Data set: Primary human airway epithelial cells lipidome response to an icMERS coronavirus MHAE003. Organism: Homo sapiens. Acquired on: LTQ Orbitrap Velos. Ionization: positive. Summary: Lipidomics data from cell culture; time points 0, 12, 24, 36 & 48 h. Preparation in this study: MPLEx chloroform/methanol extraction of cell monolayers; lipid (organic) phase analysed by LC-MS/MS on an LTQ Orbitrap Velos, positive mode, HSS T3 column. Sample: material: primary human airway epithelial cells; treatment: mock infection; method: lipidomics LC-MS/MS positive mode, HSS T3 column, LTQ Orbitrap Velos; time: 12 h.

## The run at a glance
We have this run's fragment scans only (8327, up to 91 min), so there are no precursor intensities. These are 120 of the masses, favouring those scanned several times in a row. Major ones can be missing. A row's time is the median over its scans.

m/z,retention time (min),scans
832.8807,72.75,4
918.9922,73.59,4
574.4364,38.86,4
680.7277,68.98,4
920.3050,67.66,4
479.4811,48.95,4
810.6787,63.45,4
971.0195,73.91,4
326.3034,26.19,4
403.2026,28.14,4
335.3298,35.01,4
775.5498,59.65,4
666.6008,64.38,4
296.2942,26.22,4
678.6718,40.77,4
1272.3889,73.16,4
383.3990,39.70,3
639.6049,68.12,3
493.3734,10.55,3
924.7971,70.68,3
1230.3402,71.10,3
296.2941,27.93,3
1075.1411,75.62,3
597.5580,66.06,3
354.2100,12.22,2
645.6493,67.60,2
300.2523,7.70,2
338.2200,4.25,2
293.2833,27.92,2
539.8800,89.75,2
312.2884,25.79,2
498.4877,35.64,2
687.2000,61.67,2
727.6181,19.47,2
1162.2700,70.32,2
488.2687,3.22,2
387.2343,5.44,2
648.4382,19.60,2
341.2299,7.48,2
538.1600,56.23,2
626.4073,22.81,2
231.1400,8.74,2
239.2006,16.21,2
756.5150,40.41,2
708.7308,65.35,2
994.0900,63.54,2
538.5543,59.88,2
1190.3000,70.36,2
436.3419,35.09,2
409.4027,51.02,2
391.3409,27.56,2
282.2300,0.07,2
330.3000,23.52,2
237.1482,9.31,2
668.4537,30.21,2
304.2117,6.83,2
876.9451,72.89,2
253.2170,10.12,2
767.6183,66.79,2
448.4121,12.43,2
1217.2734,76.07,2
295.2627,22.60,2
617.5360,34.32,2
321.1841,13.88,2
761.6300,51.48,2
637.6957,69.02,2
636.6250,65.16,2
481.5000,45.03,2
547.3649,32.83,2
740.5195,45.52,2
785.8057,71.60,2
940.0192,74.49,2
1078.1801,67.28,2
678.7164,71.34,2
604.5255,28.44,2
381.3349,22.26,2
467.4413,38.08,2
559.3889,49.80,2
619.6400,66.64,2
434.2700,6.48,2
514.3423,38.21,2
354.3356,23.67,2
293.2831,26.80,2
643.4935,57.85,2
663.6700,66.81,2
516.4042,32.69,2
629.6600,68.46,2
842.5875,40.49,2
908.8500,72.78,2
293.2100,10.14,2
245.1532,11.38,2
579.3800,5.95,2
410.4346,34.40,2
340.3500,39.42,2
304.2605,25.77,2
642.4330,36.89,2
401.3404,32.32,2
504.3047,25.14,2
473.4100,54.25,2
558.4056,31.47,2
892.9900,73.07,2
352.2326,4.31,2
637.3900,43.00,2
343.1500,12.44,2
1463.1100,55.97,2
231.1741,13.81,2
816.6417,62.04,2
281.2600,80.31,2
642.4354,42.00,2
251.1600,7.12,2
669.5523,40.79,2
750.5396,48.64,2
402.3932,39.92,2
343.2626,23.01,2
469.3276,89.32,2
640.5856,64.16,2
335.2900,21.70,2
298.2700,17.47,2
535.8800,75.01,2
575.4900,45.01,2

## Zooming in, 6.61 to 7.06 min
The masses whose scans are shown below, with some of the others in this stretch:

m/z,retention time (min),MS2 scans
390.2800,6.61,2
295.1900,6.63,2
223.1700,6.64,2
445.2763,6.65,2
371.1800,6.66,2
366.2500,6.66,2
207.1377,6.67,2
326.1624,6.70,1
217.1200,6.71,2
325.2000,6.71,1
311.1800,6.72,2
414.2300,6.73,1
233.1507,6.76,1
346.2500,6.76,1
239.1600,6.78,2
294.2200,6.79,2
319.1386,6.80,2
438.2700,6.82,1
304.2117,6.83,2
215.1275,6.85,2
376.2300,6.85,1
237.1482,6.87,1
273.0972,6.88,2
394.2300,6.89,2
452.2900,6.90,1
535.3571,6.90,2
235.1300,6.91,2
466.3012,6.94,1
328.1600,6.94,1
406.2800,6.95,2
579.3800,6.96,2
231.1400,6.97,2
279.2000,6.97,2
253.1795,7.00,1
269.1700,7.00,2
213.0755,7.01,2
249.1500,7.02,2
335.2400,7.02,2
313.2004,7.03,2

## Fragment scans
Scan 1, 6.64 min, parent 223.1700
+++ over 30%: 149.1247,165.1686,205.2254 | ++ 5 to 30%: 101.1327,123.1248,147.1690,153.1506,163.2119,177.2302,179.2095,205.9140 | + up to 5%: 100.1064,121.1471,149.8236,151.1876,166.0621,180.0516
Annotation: Composition C14H23O2+; not identified further. This scan alone may not settle the call. Much of the strong signal is not assigned to this ion.

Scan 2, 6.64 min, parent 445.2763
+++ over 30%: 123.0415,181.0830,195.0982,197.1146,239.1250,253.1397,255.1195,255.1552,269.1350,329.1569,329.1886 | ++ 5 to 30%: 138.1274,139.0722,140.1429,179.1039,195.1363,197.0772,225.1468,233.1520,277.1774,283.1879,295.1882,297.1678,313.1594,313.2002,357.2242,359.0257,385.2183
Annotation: Small ions: 140.1429 C9H18N+, 138.1274 C9H16N+.

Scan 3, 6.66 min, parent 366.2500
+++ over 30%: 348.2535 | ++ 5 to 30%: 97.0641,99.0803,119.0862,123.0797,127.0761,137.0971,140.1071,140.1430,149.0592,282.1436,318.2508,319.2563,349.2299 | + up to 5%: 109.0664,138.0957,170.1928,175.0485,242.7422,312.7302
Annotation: Small ions: 140.1430 C9H18N+, 140.1071 C8H14NO+, 127.0761 C7H11O2+, 119.0862 C9H11+.

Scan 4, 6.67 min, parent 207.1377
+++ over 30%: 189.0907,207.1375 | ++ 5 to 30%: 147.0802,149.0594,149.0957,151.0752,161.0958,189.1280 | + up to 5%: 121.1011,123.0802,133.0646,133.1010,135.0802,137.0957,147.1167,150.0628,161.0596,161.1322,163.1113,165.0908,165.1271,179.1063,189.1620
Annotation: Composition C13H19O2+; not identified further.

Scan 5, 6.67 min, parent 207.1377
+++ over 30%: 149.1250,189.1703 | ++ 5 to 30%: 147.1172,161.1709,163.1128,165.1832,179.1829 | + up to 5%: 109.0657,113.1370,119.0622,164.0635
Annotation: Composition C13H19O2+; not identified further. This scan alone may not settle the call. Much of the strong signal is not assigned to this ion.

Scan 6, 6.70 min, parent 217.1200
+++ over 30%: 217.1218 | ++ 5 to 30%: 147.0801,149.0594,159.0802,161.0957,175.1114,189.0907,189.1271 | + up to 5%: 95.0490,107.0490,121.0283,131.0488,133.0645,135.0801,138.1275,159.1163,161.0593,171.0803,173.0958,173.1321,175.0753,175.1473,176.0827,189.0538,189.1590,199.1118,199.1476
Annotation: Likely formula C14H16O2 ([M+H]+, ion C14H17O2+).
Fragment ions:
95.0490 C6H7O+
107.0490 C7H7O+
121.0283 C7H5O2+ (loss of C7H12)
131.0488 C9H7O+ (loss of C5H10O)
133.0645 C9H9O+ (loss of C5H8O)
135.0801 C9H11O+ (loss of C5H6O)
147.0801 C10H11O+ (loss of C4H6O)
149.0594 C9H9O2+ (loss of C5H8)
159.0802 C11H11O+ (loss of C3H6O)
159.1163 C12H15+ (loss of C2H2O2)
161.0593 C10H9O2+ (loss of C4H8)
161.0957 C11H13O+ (loss of C3H4O)
173.0958 C12H13O+ (loss of C2H4O)
175.0753 C11H11O2+ (loss of C3H6)
175.1114 C12H15O+ (loss of C2H2O)
189.0907 C12H13O2+ (loss of C2H4)
189.1271 C13H17O+ (loss of CO)
199.1118 C14H15O+ (loss of H2O)
217.1218 C14H17O2+ (precursor)

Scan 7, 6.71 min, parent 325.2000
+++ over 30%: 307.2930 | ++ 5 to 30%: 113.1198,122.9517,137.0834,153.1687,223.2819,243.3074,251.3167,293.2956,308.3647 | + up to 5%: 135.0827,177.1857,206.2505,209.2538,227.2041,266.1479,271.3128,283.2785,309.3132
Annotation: Composition C18H29O5+; not identified further. This scan alone may not settle the call. Much of the strong signal is not assigned to this ion.

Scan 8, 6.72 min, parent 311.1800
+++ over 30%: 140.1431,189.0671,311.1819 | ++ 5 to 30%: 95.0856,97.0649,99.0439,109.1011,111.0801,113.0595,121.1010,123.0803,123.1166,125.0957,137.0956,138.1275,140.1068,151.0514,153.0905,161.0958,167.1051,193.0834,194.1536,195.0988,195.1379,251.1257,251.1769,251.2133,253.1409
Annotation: Small ions: 140.1431 C9H18N+, 138.1275 C9H16N+, 123.1166 C9H15+, 121.1010 C9H13+, 109.1011 C8H13+, 97.0649 C6H9O+, 95.0856 C7H11+.

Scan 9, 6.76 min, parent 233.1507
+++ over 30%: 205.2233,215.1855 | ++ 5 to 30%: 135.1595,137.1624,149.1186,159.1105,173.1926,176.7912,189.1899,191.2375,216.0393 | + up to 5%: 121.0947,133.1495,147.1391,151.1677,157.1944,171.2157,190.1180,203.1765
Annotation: Best ion formula, uncertain: C13H22NaO2+. This ion alone may not settle the call. Much of the strong signal is not assigned to this ion.

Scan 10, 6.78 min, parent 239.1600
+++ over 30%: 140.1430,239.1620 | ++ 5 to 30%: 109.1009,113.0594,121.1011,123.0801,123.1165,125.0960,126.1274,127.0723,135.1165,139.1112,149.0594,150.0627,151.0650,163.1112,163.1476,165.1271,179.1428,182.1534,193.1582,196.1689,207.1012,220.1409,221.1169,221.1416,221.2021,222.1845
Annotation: No confident match or formula.

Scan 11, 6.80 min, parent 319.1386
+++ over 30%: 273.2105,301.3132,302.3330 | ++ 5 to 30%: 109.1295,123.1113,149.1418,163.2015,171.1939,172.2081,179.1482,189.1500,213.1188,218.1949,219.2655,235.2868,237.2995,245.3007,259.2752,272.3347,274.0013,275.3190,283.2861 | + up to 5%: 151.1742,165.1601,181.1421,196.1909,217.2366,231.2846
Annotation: Best ion formula, uncertain: C14H23O8+. This scan alone may not settle the call.

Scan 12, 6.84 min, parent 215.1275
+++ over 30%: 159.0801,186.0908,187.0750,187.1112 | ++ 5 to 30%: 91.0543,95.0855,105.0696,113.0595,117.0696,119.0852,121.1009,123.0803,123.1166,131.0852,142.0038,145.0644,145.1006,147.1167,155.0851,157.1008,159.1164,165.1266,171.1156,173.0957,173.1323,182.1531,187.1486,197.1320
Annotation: Best ion formula, uncertain: C11H19O4+. This spectrum alone may not be enough to confirm it.

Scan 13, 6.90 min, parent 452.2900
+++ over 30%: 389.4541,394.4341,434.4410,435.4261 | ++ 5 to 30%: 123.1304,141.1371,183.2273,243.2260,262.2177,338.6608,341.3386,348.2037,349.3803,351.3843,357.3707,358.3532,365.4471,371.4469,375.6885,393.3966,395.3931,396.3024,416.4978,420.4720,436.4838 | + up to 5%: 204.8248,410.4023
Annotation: Best ion formula, uncertain: C27H38N3O3+. This scan alone may not settle the call. Much of the strong signal is not assigned to this ion.

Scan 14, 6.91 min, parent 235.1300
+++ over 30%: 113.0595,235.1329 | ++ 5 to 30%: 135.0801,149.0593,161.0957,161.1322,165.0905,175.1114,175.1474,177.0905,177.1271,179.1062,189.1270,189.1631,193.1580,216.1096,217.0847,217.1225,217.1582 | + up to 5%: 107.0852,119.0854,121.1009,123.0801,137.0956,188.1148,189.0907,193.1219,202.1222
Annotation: Best ion formula, uncertain: C14H19O3+.
Fragment ions:
107.0852 C8H11+
113.0595 C6H9O2+
119.0854 C9H11+
123.0801 C8H11O+
135.0801 C9H11O+
137.0956 C9H13O+ (loss of C5H6O2)
149.0593 C9H9O2+ (loss of C5H10O)
161.0957 C11H13O+ (loss of C3H6O2)
161.1322 C12H17+ (loss of C2H2O3)
165.0905 C10H13O2+ (loss of C4H6O)
175.1114 C12H15O+ (loss of C2H4O2)
177.0905 C11H13O2+ (loss of C3H6O)
177.1271 C12H17O+ (loss of C2H2O2)
179.1062 C11H15O2+ (loss of C3H4O)
189.0907 C12H13O2+ (loss of C2H6O)
189.1270 C13H17O+ (loss of CH2O2)
193.1219 C12H17O2+ (loss of C2H2O)
217.1225 C14H17O2+ (loss of H2O)
235.1329 C14H19O3+ (precursor)

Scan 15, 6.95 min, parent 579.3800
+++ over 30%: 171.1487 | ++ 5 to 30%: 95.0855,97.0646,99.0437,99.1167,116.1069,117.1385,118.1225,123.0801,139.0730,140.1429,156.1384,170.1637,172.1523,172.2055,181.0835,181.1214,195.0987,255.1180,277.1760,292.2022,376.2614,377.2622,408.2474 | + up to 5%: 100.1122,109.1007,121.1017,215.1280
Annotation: Small ions: 172.2055 C11H26N+, 156.1384 C9H18NO+, 140.1429 C9H18N+, 118.1225 C6H16NO+, 117.1385 C6H17N2+, 99.1167 C7H15+, 95.0855 C7H11+.

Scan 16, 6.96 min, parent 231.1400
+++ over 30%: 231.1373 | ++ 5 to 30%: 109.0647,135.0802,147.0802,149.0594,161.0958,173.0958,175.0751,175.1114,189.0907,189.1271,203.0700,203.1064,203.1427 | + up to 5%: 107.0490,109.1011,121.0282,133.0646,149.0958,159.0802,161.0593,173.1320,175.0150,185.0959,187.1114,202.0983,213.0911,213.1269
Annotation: Likely formula C15H18O2 ([M+H]+, ion C15H19O2+).
Fragment ions:
107.0490 C7H7O+
109.0647 C7H9O+
109.1011 C8H13+
121.0282 C7H5O2+
133.0646 C9H9O+ (loss of C6H10O)
135.0802 C9H11O+ (loss of C6H8O)
147.0802 C10H11O+ (loss of C5H8O)
149.0594 C9H9O2+ (loss of C6H10)
149.0958 C10H13O+ (loss of C5H6O)
159.0802 C11H11O+ (loss of C4H8O)
161.0593 C10H9O2+ (loss of C5H10)
161.0958 C11H13O+ (loss of C4H6O)
173.0958 C12H13O+ (loss of C3H6O)
173.1320 C13H17+ (loss of C2H2O2)
175.0751 C11H11O2+ (loss of C4H8)
175.1114 C12H15O+ (loss of C3H4O)
185.0959 C13H13O+ (loss of C2H6O)
187.1114 C13H15O+ (loss of C2H4O)
189.0907 C12H13O2+ (loss of C3H6)
189.1271 C13H17O+ (loss of C2H2O)
202.0983 C13H14O2+•
203.1064 C13H15O2+ (loss of C2H4)
203.1427 C14H19O+ (loss of CO)
213.1269 C15H17O+ (loss of H2O)
231.1373 C15H19O2+ (precursor)

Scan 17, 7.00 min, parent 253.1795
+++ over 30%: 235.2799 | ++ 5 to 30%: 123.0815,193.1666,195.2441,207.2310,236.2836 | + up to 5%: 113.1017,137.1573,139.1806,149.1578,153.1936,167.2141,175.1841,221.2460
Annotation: Composition C15H25O3+; not identified further. This scan alone may not settle the call. Much of the strong signal is not assigned to this ion.

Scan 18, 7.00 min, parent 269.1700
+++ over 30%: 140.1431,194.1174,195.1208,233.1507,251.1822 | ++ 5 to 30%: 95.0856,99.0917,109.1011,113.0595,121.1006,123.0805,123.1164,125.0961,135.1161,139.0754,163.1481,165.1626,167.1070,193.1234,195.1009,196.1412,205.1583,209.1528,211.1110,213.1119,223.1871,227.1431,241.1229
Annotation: Small ions: 163.1481 C12H19+, 125.0961 C8H13O+, 123.0805 C8H11O+, 109.1011 C8H13+, 99.0917 C5H11N2+, 95.0856 C7H11+.

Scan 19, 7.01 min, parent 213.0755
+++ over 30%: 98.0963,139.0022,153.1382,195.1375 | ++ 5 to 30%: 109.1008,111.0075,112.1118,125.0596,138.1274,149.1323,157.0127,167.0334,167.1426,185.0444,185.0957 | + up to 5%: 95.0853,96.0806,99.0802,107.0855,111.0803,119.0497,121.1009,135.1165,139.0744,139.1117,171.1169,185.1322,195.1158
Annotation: Best ion formula, uncertain: C10H13O5+. This scan alone may not settle the call.

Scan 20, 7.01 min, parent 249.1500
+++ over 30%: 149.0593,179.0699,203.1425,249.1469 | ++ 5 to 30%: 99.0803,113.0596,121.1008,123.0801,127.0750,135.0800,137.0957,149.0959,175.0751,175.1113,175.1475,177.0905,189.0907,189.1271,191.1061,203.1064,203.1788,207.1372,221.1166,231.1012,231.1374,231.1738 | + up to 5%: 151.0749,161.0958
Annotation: Small ions: 121.1008 C9H13+.

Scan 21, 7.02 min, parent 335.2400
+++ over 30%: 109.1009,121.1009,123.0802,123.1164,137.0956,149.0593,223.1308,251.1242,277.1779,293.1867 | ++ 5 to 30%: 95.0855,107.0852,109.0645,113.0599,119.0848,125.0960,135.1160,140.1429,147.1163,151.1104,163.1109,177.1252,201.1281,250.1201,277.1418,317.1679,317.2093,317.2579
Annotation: Small ions: 147.1163 C11H15+, 140.1429 C9H18N+, 135.1160 C10H15+, 123.1164 C9H15+, 121.1009 C9H13+, 119.0848 C9H11+, 113.0599 C6H9O2+, 109.1009 C8H13+, 107.0852 C8H11+, 95.0855 C7H11+.

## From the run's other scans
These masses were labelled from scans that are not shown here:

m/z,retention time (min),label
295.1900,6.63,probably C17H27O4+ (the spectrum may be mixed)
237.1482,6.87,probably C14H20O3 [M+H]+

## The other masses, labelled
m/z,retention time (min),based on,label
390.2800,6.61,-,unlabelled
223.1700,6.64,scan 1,probably C14H23O2+ (the spectrum may be mixed)
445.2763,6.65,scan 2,unlabelled
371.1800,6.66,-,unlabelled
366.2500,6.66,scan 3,unlabelled
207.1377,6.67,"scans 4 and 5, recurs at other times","probably C13H19O2+ (perhaps background, or a peak's tail)"
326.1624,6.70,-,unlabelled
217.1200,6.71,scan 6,probably C14H16O2 [M+H]+
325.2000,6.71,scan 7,probably C18H29O5+ (the spectrum may be mixed)
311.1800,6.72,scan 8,unlabelled
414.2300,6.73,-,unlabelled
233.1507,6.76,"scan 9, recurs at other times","tentatively C13H22NaO2+ (the spectrum may be mixed) (perhaps background, or a peak's tail)"
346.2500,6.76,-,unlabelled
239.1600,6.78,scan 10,unlabelled
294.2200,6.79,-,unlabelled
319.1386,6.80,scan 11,tentatively C14H23O8+
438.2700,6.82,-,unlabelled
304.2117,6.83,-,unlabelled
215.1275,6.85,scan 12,tentatively C11H19O4+
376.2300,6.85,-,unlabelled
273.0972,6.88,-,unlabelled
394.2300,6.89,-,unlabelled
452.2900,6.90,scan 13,tentatively C27H38N3O3+ (the spectrum may be mixed)
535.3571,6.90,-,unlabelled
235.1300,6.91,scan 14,tentatively C14H19O3+
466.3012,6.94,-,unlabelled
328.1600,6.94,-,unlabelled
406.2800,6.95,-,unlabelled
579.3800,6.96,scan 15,unlabelled
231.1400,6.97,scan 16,probably C15H18O2 [M+H]+
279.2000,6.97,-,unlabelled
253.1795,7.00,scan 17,probably C15H25O3+ (the spectrum may be mixed)
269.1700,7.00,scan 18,unlabelled
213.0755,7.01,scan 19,tentatively C10H13O5+
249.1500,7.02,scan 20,unlabelled
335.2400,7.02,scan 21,unlabelled
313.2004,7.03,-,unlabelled